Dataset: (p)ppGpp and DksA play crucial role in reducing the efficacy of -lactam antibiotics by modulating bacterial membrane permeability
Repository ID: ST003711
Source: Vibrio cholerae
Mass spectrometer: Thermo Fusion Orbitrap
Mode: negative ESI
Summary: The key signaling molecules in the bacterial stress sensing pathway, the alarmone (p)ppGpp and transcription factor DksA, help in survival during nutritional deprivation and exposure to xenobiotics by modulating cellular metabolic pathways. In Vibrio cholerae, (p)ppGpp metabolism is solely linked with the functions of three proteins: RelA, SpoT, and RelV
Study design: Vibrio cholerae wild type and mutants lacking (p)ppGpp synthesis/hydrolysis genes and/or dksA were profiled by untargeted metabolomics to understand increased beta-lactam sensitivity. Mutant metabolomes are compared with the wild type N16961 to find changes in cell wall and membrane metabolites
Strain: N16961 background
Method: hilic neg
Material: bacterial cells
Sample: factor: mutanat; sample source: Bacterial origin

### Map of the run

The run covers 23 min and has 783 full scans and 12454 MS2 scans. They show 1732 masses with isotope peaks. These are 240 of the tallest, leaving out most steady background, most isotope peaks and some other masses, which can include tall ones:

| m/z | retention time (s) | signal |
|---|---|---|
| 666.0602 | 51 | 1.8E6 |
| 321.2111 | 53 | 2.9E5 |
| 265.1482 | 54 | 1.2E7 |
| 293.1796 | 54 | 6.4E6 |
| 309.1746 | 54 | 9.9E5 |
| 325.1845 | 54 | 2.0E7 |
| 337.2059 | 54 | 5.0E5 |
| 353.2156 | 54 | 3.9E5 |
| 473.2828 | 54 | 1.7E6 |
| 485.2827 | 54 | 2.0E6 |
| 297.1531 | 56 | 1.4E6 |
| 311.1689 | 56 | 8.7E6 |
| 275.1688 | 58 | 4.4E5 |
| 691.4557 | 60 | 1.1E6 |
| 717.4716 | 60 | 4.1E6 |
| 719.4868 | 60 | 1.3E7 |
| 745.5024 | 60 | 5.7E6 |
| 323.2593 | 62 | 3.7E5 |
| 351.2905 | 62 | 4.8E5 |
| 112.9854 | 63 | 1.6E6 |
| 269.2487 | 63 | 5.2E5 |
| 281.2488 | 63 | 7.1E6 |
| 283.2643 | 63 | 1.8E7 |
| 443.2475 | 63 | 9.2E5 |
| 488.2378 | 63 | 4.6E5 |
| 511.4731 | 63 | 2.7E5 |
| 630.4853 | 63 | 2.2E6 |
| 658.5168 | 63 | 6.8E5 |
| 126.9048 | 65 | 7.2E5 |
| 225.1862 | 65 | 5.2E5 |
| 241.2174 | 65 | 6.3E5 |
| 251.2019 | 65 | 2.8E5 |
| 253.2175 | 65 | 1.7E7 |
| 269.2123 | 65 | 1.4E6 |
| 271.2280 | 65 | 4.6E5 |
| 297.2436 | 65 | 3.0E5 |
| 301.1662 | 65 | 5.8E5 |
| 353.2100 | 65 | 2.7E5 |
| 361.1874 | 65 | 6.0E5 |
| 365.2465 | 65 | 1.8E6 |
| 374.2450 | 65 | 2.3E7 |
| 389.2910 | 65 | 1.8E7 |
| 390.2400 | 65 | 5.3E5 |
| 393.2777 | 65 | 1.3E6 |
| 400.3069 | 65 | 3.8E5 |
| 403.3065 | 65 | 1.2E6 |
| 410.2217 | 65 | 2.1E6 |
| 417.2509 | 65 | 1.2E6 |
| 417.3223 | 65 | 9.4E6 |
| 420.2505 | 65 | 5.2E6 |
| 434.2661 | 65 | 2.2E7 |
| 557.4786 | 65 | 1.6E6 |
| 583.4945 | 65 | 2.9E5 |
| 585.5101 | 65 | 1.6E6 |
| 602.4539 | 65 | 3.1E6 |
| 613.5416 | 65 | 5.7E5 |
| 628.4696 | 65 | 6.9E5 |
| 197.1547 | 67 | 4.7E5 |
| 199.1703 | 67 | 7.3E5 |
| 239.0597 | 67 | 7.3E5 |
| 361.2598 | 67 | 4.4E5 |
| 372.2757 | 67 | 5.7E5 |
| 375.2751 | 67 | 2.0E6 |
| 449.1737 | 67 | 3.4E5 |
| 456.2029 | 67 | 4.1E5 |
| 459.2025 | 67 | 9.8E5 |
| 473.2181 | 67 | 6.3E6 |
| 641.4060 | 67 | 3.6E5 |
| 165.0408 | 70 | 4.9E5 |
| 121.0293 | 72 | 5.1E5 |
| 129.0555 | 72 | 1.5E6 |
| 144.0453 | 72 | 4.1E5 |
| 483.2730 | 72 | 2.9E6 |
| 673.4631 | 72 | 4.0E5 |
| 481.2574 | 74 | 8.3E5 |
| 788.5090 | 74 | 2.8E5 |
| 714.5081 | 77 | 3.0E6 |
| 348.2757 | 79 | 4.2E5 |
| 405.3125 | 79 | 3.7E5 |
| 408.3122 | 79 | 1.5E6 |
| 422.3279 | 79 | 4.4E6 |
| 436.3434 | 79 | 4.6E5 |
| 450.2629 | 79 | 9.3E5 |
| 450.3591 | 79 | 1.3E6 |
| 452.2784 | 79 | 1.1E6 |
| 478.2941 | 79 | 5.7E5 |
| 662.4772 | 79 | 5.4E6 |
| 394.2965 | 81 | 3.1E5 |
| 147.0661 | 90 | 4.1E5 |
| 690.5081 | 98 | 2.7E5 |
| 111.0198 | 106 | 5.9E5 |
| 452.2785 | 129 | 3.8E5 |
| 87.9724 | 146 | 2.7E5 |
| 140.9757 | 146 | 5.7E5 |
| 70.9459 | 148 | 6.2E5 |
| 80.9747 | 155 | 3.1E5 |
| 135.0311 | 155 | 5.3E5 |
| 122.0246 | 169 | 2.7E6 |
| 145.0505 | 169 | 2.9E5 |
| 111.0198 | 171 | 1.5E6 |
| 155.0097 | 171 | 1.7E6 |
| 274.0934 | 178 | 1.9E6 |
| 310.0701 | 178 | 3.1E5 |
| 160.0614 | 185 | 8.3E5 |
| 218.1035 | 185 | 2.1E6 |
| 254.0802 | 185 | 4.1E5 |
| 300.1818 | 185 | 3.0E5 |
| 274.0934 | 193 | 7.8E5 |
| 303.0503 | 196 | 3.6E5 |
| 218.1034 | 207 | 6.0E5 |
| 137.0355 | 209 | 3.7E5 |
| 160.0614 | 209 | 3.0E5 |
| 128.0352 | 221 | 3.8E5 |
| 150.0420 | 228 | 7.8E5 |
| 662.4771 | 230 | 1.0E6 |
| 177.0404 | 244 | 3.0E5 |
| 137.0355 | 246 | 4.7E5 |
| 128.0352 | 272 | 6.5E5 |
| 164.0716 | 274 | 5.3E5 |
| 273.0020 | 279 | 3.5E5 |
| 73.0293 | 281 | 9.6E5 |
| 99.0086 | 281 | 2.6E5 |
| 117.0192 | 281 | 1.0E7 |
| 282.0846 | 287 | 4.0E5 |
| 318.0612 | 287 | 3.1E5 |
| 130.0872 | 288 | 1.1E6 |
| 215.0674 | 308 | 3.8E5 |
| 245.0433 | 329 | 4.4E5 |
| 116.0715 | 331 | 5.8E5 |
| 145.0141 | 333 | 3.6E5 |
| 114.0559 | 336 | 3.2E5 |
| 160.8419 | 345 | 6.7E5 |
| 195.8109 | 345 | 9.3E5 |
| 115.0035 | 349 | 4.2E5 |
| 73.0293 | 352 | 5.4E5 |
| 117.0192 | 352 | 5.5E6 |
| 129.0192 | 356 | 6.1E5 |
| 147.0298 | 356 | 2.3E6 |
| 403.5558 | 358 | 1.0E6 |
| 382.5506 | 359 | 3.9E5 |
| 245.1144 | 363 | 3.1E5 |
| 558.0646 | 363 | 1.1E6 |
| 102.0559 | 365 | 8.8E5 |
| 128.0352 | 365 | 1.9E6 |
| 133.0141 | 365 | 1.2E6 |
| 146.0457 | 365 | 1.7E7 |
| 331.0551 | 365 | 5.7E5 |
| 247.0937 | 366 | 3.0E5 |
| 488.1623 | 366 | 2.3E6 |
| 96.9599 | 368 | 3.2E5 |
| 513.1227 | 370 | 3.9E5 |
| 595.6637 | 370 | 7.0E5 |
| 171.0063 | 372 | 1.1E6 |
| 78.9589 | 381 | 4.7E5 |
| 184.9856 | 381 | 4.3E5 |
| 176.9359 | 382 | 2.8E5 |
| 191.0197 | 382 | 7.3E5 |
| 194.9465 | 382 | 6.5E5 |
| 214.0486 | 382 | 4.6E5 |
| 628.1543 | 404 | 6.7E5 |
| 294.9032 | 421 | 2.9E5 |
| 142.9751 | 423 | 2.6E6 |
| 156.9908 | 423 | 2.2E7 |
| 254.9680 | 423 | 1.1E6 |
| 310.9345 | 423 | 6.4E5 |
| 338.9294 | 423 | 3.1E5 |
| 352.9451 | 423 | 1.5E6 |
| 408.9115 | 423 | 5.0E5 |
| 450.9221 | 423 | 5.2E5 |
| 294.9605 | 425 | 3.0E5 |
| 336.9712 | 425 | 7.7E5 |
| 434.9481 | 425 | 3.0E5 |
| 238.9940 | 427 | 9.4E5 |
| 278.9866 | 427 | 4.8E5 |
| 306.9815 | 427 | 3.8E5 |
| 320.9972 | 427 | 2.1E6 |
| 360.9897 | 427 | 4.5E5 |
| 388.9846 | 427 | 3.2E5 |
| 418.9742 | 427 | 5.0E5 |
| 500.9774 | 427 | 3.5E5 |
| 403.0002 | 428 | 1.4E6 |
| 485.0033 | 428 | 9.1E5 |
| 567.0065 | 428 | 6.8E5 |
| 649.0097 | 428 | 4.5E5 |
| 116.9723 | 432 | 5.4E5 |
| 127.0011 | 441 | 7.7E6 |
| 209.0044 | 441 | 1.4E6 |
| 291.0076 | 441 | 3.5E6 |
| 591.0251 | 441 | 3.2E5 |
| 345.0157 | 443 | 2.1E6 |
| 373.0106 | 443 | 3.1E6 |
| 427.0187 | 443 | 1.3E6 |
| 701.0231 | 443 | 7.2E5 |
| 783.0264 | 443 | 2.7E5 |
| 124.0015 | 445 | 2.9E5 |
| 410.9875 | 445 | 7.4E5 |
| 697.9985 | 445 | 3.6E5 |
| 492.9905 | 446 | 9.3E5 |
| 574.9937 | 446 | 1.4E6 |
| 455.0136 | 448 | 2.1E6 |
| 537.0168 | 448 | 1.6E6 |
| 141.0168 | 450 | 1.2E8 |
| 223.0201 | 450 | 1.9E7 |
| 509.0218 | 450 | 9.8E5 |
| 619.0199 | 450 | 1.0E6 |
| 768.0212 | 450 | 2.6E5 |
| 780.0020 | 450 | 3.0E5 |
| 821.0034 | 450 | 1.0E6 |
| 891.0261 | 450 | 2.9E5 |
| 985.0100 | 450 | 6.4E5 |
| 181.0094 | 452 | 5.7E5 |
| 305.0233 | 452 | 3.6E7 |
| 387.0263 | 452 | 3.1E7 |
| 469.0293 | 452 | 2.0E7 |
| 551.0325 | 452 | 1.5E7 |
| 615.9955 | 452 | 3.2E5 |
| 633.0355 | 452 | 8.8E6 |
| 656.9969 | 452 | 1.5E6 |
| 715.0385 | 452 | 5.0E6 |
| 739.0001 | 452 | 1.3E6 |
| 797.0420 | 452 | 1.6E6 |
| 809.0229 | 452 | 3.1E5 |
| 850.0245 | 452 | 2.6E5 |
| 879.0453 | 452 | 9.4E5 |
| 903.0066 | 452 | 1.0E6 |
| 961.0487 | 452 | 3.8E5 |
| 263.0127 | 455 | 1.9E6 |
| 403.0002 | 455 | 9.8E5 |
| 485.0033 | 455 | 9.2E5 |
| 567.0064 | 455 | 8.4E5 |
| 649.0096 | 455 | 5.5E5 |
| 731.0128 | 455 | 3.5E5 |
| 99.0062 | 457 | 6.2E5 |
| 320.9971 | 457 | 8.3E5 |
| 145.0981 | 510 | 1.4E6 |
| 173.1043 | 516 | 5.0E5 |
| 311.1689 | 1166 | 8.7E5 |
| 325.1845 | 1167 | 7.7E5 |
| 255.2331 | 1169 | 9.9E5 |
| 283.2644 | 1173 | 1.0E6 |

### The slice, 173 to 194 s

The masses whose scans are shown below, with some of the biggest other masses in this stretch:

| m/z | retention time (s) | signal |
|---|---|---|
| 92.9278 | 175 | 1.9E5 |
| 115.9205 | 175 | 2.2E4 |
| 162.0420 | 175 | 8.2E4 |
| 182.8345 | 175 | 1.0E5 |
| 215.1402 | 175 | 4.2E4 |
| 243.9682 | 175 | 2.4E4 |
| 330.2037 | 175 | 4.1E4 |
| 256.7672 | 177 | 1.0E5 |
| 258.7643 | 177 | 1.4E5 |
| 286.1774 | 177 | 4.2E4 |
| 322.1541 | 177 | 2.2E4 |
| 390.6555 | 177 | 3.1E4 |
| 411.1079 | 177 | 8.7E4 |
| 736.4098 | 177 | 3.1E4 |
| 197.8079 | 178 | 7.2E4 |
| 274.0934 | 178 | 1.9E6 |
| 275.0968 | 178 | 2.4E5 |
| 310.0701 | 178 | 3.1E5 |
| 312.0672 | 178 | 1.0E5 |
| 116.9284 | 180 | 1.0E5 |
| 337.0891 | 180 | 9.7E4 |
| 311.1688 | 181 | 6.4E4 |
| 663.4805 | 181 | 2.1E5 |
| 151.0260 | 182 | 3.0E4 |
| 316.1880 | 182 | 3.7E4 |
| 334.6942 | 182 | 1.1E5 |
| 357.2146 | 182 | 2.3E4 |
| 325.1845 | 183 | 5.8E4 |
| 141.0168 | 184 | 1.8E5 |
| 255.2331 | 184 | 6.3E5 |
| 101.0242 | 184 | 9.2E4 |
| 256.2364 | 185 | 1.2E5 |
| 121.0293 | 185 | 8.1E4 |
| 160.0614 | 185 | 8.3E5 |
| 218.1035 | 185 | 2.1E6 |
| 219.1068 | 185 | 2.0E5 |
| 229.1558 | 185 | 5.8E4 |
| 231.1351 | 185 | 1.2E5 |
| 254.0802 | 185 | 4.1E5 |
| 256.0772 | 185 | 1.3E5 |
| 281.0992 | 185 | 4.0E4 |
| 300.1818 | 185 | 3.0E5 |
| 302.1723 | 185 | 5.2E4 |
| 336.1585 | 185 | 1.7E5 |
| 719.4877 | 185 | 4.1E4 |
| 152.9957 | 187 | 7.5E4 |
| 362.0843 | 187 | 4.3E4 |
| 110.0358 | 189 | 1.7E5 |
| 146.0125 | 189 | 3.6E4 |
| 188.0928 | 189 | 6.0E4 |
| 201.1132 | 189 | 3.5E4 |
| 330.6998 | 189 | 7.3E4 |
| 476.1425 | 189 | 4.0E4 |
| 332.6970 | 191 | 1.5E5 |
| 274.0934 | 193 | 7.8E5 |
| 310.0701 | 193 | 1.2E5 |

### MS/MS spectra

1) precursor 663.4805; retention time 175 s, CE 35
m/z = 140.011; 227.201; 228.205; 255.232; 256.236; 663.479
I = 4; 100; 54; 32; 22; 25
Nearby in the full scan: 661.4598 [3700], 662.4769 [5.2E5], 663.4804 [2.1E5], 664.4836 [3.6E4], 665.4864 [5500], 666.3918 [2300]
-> [M-H]- of PE 30:0, C35H70NO8P. What was isolated is the M+1 isotope of that ion.

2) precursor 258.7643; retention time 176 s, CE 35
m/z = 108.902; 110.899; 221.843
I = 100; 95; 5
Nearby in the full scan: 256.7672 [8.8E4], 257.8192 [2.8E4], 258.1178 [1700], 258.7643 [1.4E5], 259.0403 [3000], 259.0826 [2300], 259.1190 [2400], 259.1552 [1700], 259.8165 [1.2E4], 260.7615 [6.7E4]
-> Likely inorganic or metal-containing ion.

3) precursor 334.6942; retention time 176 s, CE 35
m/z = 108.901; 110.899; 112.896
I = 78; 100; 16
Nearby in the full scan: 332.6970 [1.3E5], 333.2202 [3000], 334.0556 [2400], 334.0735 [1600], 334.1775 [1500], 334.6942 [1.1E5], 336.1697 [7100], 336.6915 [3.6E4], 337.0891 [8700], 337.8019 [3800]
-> Likely inorganic or metal-containing ion.

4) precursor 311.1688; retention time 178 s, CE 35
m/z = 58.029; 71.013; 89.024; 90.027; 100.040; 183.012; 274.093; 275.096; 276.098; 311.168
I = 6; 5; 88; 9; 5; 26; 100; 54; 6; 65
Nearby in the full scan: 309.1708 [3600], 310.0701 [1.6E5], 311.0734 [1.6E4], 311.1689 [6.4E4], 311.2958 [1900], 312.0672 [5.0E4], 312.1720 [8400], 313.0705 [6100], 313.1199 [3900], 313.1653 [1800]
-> Ion formula C17H27O3S-; adduct and structure open. A better scan would help confirm this.

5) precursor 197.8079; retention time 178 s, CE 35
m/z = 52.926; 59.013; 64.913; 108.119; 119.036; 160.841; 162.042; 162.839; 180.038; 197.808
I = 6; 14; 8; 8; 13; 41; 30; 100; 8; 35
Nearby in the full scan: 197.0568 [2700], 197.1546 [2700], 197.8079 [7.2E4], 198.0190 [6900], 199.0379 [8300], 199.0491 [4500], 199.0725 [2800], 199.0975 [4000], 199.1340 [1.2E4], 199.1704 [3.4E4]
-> Likely inorganic or metal-containing ion.

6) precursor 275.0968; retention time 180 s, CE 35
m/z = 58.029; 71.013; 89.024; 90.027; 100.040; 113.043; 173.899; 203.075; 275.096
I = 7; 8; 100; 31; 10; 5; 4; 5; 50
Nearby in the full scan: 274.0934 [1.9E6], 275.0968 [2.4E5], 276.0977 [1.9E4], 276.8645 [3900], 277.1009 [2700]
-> C11H16NO7-; most likely C11H17NO7 as [M-H]-. No structure assigned. What was isolated is the M+1 isotope of that ion.

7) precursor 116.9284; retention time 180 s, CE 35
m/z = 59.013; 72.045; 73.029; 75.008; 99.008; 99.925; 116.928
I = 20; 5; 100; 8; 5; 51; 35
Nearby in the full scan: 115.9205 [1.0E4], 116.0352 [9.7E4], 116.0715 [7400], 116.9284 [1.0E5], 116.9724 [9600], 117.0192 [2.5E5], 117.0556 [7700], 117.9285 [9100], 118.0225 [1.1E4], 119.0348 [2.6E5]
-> No confident formula. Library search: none. The spectrum may be mixed.

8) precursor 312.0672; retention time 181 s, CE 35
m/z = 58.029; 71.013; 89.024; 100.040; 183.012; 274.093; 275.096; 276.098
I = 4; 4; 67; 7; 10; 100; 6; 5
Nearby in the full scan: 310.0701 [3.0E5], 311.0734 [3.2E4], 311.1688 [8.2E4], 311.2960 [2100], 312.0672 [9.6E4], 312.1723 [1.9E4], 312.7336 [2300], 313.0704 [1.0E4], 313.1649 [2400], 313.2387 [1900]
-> C11H17ClNO7-; most likely C11H17NO7 as [M+Cl]-. No structure assigned. What was isolated is the M+2 isotope of that ion.

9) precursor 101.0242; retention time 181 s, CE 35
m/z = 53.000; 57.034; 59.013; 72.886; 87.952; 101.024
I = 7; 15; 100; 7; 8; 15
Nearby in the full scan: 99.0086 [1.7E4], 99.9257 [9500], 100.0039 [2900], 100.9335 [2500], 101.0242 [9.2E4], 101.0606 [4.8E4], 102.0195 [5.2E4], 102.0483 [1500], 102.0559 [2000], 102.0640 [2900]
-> Ion formula probably C4H5O3-.
Annotated peaks:
  57.034 C3H5O- loss of CO2
  59.013 C2H3O2- loss of C2H2O
  101.024 C4H5O3- precursor

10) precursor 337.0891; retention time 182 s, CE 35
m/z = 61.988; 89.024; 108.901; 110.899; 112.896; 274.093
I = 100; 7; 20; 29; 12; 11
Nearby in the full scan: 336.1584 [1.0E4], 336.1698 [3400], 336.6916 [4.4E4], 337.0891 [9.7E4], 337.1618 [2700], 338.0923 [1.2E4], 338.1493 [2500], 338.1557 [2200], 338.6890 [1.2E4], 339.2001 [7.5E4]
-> Formula candidates: C11H17N2O10-, score 0.72. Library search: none.

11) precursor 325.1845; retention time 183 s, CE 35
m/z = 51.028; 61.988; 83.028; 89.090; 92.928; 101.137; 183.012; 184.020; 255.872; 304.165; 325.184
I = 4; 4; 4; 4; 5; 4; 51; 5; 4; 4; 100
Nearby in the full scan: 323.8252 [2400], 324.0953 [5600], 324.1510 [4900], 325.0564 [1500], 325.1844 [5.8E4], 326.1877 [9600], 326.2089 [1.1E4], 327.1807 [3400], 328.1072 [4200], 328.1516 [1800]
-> C18H29O3S-; most likely C18H30O3S as [M-H]-. No structure assigned. Likely class: Benzene and substituted derivatives.
Candidates for C18H30O3S [M-H]-, with the chance of each:
  0.14 4-dodecan-3-ylbenzenesulfonic acid, CCCCCCCCCC(CC)c1ccc(S(=O)(=O)O)cc1
  0.10 4-dodecan-2-ylbenzenesulfonic acid, CCCCCCCCCCC(C)c1ccc(S(=O)(=O)O)cc1
  0.08 Dodecylbenzenesulfonic acid, CCCCCCCCCCCCc1ccc(S(=O)(=O)O)cc1
  0.06 4-dodecan-6-ylbenzenesulfonic acid, CCCCCCC(CCCCC)c1ccc(S(=O)(=O)O)cc1
  0.05 4-dodecan-5-ylbenzenesulfonic acid, CCCCCCCC(CCCC)c1ccc(S(=O)(=O)O)cc1
  0.57 other
Annotated peaks:
  183.012 C8H7O3S-
  325.184 C18H29O3S- precursor

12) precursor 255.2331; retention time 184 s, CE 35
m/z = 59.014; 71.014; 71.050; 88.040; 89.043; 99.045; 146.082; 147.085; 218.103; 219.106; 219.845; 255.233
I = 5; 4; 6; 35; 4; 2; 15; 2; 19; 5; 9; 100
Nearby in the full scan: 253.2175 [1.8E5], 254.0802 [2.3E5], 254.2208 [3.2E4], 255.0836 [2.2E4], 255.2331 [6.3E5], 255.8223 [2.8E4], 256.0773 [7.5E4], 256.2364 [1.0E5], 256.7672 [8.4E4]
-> Ion formula C16H31O2-; adduct and structure open. May be an in-source fragment.

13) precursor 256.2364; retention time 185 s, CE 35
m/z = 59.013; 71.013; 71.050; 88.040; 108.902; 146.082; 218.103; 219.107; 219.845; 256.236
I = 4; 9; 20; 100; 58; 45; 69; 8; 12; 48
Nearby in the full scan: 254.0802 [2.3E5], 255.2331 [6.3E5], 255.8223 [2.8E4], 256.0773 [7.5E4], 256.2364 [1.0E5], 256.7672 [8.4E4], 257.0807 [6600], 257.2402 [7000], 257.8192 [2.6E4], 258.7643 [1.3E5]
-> Ion formula C16H31O2-; adduct and structure open. What was isolated is the M+1 isotope of that ion. The spectrum may be mixed.

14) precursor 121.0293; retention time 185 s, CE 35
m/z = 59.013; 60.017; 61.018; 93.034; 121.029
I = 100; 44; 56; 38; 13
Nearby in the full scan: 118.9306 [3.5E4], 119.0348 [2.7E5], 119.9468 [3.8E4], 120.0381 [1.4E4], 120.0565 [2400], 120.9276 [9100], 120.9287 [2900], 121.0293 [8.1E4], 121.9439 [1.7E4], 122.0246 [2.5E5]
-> C7H5O2-; most likely C7H6O2 as [M-H]-. No structure assigned.

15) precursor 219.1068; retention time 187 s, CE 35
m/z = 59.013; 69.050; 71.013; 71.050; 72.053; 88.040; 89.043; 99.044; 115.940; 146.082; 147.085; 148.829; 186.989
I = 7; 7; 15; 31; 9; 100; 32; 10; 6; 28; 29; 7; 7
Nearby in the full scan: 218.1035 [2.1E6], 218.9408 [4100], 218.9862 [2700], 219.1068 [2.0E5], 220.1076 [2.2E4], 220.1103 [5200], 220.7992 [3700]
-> [M-H]- of C9H17NO5; best candidate, uncertain: pantothenic acid, CC(C)(CO)C(O)C(=O)NCCC(=O)O. What was isolated is the M+1 isotope of that ion.

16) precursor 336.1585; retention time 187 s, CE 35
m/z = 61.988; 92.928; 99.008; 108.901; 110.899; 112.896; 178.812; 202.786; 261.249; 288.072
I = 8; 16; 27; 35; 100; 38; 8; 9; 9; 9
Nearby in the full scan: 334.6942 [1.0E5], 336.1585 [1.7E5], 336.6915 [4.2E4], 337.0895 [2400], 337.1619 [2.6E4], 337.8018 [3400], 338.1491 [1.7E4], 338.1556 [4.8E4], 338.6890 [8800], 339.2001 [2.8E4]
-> Ion formula C15H27ClNO5-; adduct and structure open. This ion alone may not settle the call. Much of the strong signal is not assigned to this ion.

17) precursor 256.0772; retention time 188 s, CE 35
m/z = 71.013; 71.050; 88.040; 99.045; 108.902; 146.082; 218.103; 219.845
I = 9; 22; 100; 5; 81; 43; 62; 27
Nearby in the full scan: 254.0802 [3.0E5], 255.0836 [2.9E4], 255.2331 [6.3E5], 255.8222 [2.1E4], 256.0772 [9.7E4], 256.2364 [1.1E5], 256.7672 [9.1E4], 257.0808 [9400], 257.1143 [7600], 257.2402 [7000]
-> [M+Cl]- of C9H17NO5; best candidate, uncertain: pantothenic acid, CC(C)(CO)C(O)C(=O)NCCC(=O)O. What was isolated is the M+2 isotope of that ion. The spectrum may be mixed.

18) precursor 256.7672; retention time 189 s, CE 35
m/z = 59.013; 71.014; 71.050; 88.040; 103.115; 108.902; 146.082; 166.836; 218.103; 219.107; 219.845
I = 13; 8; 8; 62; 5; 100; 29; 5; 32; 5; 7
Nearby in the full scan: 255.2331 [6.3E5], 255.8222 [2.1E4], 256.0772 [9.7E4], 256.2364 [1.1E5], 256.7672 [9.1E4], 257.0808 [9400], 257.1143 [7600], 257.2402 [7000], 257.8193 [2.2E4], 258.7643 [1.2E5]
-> Likely inorganic or metal-containing ion. A better scan would help confirm this. The spectrum may be mixed.

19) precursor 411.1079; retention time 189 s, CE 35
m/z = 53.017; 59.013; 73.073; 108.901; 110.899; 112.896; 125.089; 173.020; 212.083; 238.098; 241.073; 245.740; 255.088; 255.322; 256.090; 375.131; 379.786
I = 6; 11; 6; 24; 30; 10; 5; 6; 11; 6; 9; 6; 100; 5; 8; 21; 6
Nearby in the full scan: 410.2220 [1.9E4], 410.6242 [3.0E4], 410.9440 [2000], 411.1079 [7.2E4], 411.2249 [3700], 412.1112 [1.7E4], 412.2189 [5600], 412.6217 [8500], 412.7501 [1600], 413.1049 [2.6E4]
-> Likely Riboflavin, Cc1cc2nc3c(=O)[nH]c(=O)nc-3n(CC(O)C(O)C(O)CO)c2cc1C (C17H20N4O6, [M+Cl]-). Likely class: Pteridines and derivatives. A better scan would help confirm this.
Candidates for C17H20N4O6 [M+Cl]-, with the chance of each:
  0.81 Riboflavin, Cc1cc2nc3c(=O)[nH]c(=O)nc-3n(CC(O)C(O)C(O)CO)c2cc1C
  0.12 Cc1ccc2c(nc3c(=O)[nH]c(=O)nc-3n2CC(O)C(O)C(O)CO)c1C
  0.07 other
Annotated peaks:
  59.013 C2H3O2-
  173.020 C5H5N2O5-
  212.083 C12H10N3O-
  238.098 C14H12N3O-
  241.073 C12H9N4O2-
  255.088 C13H11N4O2-

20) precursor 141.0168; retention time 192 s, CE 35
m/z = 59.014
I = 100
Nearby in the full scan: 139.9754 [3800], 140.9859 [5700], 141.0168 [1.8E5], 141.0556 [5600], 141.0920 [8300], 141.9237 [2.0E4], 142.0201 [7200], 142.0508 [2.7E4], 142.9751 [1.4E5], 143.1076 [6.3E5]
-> Formula candidates: C4H4F3O2-, score 0.85. Top candidate: [M-H]- of C4H5F3O2. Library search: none.

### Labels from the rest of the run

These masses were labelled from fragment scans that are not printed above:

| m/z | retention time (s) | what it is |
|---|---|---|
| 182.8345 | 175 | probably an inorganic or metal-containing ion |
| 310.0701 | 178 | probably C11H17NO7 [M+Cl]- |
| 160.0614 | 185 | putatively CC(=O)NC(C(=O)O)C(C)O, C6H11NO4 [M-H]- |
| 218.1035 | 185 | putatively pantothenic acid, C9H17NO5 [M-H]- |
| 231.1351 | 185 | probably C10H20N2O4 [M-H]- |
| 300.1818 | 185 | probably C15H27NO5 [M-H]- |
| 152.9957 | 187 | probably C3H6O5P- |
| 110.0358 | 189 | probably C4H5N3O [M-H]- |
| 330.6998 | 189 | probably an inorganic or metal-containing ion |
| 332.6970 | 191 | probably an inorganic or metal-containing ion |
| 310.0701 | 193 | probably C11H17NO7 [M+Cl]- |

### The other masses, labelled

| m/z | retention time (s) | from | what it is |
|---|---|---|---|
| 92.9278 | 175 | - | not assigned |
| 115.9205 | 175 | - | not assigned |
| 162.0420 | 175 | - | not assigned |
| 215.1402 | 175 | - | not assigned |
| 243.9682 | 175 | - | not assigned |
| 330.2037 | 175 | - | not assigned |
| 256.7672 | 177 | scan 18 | probably an inorganic or metal-containing ion |
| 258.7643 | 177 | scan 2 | probably an inorganic or metal-containing ion |
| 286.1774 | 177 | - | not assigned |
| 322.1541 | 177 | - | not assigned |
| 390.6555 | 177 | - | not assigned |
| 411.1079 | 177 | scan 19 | likely Riboflavin, C17H20N4O6 [M+Cl]- |
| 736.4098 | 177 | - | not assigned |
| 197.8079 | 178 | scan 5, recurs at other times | probably an inorganic or metal-containing ion (perhaps background, or a peak's tail) |
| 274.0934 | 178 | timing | probably [M-H]- of the molecule that gives 310.0701 (C11H17NO7) |
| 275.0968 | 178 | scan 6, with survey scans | probably an isotope peak of 274.0934 |
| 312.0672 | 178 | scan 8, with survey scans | probably an isotope peak of 310.0701 |
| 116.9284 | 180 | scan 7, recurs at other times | not assigned (perhaps background, or a peak's tail) |
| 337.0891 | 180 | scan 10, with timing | probably [M+NO3]- of the molecule that gives 310.0701 (C11H17NO7) |
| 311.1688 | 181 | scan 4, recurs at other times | probably C17H27O3S- (perhaps background, or a peak's tail) |
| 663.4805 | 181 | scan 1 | perhaps an isotope peak of C35H69NO8P- |
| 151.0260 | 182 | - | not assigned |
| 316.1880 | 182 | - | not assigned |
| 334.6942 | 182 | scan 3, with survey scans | probably an isotope peak of 332.6970 |
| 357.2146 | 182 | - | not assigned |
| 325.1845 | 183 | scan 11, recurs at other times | probably C18H30O3S [M-H]- (perhaps background, or a peak's tail) |
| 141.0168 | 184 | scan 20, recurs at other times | not assigned (perhaps background, or a peak's tail) |
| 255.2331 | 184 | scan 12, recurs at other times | probably C16H31O2- (perhaps background, or a peak's tail) |
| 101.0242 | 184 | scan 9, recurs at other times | tentatively C4H5O3- (perhaps background, or a peak's tail) |
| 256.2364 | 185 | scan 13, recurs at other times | perhaps an isotope peak of C16H31O2- (perhaps background, or a peak's tail) |
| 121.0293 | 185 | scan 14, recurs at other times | probably C7H6O2 [M-H]- (perhaps background, or a peak's tail) |
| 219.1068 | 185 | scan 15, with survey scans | probably an isotope peak of 218.1035 |
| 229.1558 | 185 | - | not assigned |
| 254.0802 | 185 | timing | probably [M+Cl]- of the molecule that gives 218.1035 (putatively pantothenic acid) |
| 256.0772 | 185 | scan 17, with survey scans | probably an isotope peak of 254.0802 |
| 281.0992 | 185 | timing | probably [M+NO3]- of the molecule that gives 218.1035 (putatively pantothenic acid) |
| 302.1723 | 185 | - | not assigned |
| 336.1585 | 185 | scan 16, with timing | probably [M+Cl]- of the molecule that gives 300.1818 (C15H27NO5) |
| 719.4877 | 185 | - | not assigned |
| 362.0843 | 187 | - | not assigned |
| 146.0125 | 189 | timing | probably [M+Cl]- of the molecule that gives 110.0358 (C4H5N3O) |
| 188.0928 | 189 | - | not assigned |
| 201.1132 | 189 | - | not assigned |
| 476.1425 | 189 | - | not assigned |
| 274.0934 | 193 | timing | probably [M-H]- of the molecule that gives 310.0701 (C11H17NO7) |

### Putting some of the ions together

- At 178 s, 3 masses probably come from one molecule, C11H17NO7: 310.0701 [M+Cl]-, 274.0934 [M-H]- and 337.0891 [M+NO3]-.
- At 185 s, 3 masses probably come from one molecule, putatively pantothenic acid (C9H17NO5): 218.1035 [M-H]-, 254.0802 [M+Cl]- and 281.0992 [M+NO3]-.
- At 185 s, 2 masses probably come from one molecule, C15H27NO5: 300.1818 [M-H]- and 336.1585 [M+Cl]-.
- At 189 s, 2 masses probably come from one molecule, C4H5N3O: 110.0358 [M-H]- and 146.0125 [M+Cl]-.
- At 193 s, 2 masses probably come from one molecule, C11H17NO7: 310.0701 [M+Cl]- and 274.0934 [M-H]-.